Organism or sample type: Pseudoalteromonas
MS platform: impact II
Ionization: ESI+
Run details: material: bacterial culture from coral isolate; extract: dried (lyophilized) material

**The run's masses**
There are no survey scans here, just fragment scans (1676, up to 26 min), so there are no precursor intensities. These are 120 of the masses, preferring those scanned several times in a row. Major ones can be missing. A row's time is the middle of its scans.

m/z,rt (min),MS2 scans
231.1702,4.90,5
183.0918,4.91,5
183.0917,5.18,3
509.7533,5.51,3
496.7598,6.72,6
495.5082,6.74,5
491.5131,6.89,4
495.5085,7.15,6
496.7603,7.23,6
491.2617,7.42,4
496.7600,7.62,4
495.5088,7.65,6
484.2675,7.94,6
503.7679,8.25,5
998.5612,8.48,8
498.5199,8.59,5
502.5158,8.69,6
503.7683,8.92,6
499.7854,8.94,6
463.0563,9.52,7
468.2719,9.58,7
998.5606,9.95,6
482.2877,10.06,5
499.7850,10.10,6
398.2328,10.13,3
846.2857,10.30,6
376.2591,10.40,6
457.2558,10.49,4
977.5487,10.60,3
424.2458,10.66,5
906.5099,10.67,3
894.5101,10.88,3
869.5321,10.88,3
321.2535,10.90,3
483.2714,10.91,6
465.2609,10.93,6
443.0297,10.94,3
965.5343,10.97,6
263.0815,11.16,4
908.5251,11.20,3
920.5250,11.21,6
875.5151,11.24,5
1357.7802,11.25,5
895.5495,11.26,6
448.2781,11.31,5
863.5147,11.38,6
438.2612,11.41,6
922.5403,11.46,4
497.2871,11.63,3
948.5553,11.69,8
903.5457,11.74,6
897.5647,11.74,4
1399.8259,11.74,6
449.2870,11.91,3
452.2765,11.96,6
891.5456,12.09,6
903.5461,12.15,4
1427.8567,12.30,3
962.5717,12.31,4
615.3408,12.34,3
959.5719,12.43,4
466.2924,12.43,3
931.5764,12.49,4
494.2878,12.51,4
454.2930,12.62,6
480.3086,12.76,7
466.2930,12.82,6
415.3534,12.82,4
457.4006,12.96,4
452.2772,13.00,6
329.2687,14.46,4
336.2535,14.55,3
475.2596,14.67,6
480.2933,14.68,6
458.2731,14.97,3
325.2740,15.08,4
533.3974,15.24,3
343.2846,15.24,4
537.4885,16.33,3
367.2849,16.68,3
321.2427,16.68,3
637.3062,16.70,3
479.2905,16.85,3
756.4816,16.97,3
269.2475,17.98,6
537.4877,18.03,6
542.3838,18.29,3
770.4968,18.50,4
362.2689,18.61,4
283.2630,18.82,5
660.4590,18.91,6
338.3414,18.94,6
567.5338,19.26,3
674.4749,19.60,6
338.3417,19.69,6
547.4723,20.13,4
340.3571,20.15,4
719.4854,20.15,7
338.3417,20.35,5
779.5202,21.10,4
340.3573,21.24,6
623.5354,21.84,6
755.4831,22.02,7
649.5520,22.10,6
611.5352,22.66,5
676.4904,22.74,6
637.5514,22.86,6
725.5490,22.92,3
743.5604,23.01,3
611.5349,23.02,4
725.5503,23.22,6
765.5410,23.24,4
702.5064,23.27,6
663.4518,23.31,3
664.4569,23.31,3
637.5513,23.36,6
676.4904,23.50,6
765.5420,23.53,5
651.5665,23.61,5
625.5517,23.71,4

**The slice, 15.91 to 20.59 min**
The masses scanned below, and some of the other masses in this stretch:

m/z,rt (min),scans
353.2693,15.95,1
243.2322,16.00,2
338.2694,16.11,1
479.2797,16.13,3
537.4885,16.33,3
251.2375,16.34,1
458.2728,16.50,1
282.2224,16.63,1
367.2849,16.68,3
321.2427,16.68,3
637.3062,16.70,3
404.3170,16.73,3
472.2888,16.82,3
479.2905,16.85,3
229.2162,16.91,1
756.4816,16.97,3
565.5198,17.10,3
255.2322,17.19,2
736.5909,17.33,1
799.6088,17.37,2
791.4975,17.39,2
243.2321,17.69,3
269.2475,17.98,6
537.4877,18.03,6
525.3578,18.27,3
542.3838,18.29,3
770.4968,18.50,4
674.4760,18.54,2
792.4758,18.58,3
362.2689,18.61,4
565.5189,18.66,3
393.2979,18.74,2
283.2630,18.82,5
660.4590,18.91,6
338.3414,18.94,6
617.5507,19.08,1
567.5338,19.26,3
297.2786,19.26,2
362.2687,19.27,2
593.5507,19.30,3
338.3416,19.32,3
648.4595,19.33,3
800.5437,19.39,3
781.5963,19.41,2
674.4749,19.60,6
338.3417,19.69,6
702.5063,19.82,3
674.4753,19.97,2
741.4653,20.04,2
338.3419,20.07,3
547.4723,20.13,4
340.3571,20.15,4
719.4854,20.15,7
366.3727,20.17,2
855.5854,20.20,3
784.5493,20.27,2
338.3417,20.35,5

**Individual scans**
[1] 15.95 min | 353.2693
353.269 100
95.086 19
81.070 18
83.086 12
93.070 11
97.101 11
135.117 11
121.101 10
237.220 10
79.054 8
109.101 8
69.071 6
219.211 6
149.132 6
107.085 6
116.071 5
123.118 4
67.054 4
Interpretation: Ion formula probably C21H37O4+.

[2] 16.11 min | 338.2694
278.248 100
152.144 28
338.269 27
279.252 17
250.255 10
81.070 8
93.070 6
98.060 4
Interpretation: The ion is C20H36NO3+.

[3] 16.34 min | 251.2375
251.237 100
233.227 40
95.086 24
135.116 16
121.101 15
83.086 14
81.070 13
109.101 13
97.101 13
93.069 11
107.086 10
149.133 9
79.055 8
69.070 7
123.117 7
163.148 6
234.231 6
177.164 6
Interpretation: The ion is C17H31O+.

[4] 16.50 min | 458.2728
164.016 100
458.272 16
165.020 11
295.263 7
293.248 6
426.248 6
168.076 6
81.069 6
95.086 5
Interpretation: Small ions: 168.076 C7H10N3O2+, 95.086 C7H11+, 81.069 C6H9+.

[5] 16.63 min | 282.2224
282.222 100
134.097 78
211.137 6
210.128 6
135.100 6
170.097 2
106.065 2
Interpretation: [M+H]+ of C20H27N; best candidate, uncertain: N-phenyl-4-(2,4,4-trimethylpentan-2-yl)aniline, CC(C)(C)CC(C)(C)c1ccc(Nc2ccccc2)cc1.
Ranked candidates for C20H27N [M+H]+:
  N-phenyl-4-(2,4,4-trimethylpentan-2-yl)aniline, CC(C)(C)CC(C)(C)c1ccc(Nc2ccccc2)cc1, p=58%
  DBDPA, CC(C)(C)c1ccc(Nc2ccc(C(C)(C)C)cc2)cc1, p=10%
  4-(2-methylheptan-2-yl)-N-phenylaniline, CCCCCC(C)(C)c1ccc(Nc2ccccc2)cc1, p=6%
  other, p=26%

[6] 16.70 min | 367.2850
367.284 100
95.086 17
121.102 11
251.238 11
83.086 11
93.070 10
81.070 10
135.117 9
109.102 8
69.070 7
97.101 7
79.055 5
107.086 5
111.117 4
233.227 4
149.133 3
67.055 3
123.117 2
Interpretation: The ion is C22H39O4+. Class: Glycerolipids.

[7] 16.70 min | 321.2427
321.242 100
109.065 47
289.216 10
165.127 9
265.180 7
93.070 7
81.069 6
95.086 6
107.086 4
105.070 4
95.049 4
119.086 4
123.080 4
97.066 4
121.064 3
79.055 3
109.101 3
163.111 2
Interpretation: The ion is C20H33O3+.

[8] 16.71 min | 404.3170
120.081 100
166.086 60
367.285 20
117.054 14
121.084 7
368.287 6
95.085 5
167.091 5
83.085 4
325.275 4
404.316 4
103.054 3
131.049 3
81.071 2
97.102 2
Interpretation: [M+H]+ of C25H41NO3; probably Phe-C16:0, CCCCCCCCCCCCCCCC(=O)NC(Cc1ccccc1)C(=O)O or a near isomer. Class: Carboxylic acids and derivatives.

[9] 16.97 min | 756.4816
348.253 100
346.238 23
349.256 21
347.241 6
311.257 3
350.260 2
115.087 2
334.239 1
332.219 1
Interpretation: Tentatively CCC=CCC=CCC=CCCCCCCCC(=O)NC(COP(=O)(O)OCC(O)COC(=O)CCCCCCCC=CCCCCCC)C(=O)O or a related isomer (C40H70NO10P, [M+H]+). Class: Glycerophospholipids.

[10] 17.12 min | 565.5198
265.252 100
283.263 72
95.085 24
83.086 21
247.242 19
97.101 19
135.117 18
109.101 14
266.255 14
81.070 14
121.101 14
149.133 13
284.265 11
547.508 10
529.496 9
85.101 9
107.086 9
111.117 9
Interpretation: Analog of DG 36:2; mass difference -56.0262, -C3H4O. Formula C36H68O4, [M+H]+. The link is tentative.

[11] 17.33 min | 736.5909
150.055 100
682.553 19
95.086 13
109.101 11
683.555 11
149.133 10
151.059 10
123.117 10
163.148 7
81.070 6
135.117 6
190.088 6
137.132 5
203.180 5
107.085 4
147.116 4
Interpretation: Small ions: 163.148 C12H19+, 149.133 C11H17+, 123.117 C9H15+, 109.101 C8H13+, 95.086 C7H11+.

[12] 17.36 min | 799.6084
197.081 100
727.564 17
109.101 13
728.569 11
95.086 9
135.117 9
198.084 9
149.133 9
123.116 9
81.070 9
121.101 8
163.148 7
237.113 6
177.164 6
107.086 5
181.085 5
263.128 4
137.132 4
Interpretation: Small ions: 149.133 C11H17+, 135.117 C10H15+, 123.116 C9H15+, 109.101 C8H13+, 95.086 C7H11+.

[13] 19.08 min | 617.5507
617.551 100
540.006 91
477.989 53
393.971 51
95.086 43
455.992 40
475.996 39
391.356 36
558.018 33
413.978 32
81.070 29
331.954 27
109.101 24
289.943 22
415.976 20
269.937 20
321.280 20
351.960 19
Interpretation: Small ions: 109.101 C8H13+, 95.086 C7H11+, 81.070 C6H9+.

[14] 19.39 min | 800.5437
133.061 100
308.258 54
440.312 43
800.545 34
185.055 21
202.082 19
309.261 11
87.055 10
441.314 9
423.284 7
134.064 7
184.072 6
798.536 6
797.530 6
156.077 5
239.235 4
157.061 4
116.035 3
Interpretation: Small ions: 156.077 C6H10N3O2+, 87.055 C3H7N2O+.

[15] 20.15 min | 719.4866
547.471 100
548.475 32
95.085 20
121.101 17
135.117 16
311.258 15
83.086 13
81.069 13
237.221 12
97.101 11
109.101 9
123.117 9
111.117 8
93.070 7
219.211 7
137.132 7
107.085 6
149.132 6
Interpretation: Ion formula probably C38H72O10P+.

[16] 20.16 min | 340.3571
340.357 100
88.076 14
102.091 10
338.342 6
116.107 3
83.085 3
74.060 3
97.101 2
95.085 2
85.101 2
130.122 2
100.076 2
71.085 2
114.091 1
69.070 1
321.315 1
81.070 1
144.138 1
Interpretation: [M+H]+ of C22H45NO; probably Docosanamide, CCCCCCCCCCCCCCCCCCCCCC(N)=O or a near isomer. Class: Fatty Acyls.

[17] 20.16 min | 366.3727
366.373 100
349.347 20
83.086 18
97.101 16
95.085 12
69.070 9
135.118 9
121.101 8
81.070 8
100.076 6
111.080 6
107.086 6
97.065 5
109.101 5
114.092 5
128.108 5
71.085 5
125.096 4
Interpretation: Precursor loses NH3 to 349.347. Likely formula C24H47NO ([M+H]+, ion C24H48NO+). Class: Fatty Acyls.

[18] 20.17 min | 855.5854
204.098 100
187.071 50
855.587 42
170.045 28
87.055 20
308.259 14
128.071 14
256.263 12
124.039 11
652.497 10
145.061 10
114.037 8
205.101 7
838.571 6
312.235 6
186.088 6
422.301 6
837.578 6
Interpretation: Small ions: 145.061 C5H9N2O3+, 128.071 C6H10NO2+, 124.039 C6H6NO2+, 87.055 C3H7N2O+.

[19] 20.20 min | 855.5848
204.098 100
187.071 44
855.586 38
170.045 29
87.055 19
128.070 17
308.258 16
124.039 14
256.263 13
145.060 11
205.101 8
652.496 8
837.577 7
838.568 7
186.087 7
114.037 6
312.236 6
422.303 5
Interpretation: Small ions: 145.060 C5H9N2O3+, 128.070 C6H10NO2+, 124.039 C6H6NO2+, 87.055 C3H7N2O+.

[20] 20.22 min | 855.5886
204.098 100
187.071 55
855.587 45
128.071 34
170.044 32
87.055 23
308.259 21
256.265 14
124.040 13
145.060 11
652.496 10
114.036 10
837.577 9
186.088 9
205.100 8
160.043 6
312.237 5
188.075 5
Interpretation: Small ions: 145.060 C5H9N2O3+, 128.071 C6H10NO2+, 124.040 C6H6NO2+, 87.055 C3H7N2O+.

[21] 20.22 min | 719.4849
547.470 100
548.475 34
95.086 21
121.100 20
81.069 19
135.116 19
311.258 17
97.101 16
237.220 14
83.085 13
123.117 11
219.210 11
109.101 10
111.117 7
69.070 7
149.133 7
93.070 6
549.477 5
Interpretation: Ion formula probably C38H72O10P+.

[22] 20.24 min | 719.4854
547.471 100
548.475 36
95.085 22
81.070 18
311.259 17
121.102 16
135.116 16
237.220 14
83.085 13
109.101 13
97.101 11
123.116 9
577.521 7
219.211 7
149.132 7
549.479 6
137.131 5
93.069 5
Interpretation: Ion formula probably C38H72O10P+.

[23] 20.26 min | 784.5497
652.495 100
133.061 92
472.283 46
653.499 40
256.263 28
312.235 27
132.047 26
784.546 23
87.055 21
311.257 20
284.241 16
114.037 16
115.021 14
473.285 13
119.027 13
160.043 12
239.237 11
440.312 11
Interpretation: Small ions: 87.055 C3H7N2O+.

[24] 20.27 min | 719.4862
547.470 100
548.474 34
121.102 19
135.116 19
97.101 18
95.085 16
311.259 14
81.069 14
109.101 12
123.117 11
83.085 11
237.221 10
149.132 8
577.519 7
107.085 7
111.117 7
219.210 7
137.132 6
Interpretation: Ion formula probably C38H72O10P+.

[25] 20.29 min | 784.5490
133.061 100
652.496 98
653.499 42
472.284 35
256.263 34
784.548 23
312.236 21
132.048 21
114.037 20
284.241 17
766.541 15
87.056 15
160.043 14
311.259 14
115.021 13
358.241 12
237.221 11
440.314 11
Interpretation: No confident match or formula.

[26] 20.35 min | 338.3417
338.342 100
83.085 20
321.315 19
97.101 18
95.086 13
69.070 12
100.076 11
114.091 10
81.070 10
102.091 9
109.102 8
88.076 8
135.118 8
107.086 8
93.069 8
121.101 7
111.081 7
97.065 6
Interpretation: Precursor loses NH3 to 321.315. Likely formula C22H43NO ([M+H]+, ion C22H44NO+). Class: Fatty Acyls.

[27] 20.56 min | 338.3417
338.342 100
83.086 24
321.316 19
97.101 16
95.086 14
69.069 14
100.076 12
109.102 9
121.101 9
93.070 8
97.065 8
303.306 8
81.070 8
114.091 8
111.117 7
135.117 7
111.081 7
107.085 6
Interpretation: Precursor loses NH3 to 321.316, H2O + NH3 to 303.306. Likely formula C22H43NO ([M+H]+, ion C22H44NO+). Class: Fatty Acyls.

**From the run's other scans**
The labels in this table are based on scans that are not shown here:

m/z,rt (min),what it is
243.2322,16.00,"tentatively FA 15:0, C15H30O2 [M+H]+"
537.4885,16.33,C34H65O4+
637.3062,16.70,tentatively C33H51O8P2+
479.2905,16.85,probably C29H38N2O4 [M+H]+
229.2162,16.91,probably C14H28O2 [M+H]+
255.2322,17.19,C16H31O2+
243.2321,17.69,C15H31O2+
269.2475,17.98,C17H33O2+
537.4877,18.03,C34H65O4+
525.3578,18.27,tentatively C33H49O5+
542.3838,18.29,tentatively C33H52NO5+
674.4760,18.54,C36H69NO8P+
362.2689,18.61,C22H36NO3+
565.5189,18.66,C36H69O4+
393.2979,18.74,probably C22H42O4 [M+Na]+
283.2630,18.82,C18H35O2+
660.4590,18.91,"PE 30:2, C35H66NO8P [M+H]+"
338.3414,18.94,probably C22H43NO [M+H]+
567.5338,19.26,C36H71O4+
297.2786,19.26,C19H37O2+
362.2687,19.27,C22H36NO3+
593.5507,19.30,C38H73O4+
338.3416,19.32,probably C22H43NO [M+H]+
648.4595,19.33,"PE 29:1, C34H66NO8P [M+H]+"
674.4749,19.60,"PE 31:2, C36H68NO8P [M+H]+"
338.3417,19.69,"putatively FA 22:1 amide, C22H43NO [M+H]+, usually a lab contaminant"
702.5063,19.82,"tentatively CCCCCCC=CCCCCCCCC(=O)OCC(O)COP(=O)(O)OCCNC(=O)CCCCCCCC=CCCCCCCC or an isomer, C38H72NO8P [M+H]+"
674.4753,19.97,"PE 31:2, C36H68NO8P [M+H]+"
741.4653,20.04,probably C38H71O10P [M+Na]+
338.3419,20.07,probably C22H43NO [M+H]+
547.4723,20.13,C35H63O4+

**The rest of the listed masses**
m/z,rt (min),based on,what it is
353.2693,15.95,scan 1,tentatively C21H37O4+
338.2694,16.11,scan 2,C20H36NO3+
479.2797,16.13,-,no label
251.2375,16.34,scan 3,C17H31O+
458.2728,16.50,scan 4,no label
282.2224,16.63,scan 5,"tentatively N-phenyl-4-(2,4,4-trimethylpentan-2-yl)aniline, C20H27N [M+H]+, usually a lab contaminant"
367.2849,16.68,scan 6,C22H39O4+
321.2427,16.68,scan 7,C20H33O3+
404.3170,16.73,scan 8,"likely Phe-C16:0 or an isomer, C25H41NO3 [M+H]+"
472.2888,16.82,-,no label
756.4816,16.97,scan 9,"tentatively CCC=CCC=CCC=CCCCCCCCC(=O)NC(COP(=O)(O)OCC(O)COC(=O)CCCCCCCC=CCCCCCC)C(=O)O or an isomer, C40H70NO10P [M+H]+"
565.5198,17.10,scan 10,probably C36H68O4 [M+H]+
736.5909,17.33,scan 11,no label
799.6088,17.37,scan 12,no label
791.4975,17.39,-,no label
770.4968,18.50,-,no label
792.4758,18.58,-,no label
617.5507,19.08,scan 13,no label
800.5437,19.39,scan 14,no label
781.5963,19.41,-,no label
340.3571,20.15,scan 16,"likely Docosanamide or an isomer, C22H45NO [M+H]+, usually a lab contaminant"
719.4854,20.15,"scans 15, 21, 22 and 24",tentatively C38H72O10P+
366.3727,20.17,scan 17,probably C24H47NO [M+H]+
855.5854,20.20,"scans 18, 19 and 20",no label
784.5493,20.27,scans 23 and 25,no label
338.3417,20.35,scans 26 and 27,probably C22H43NO [M+H]+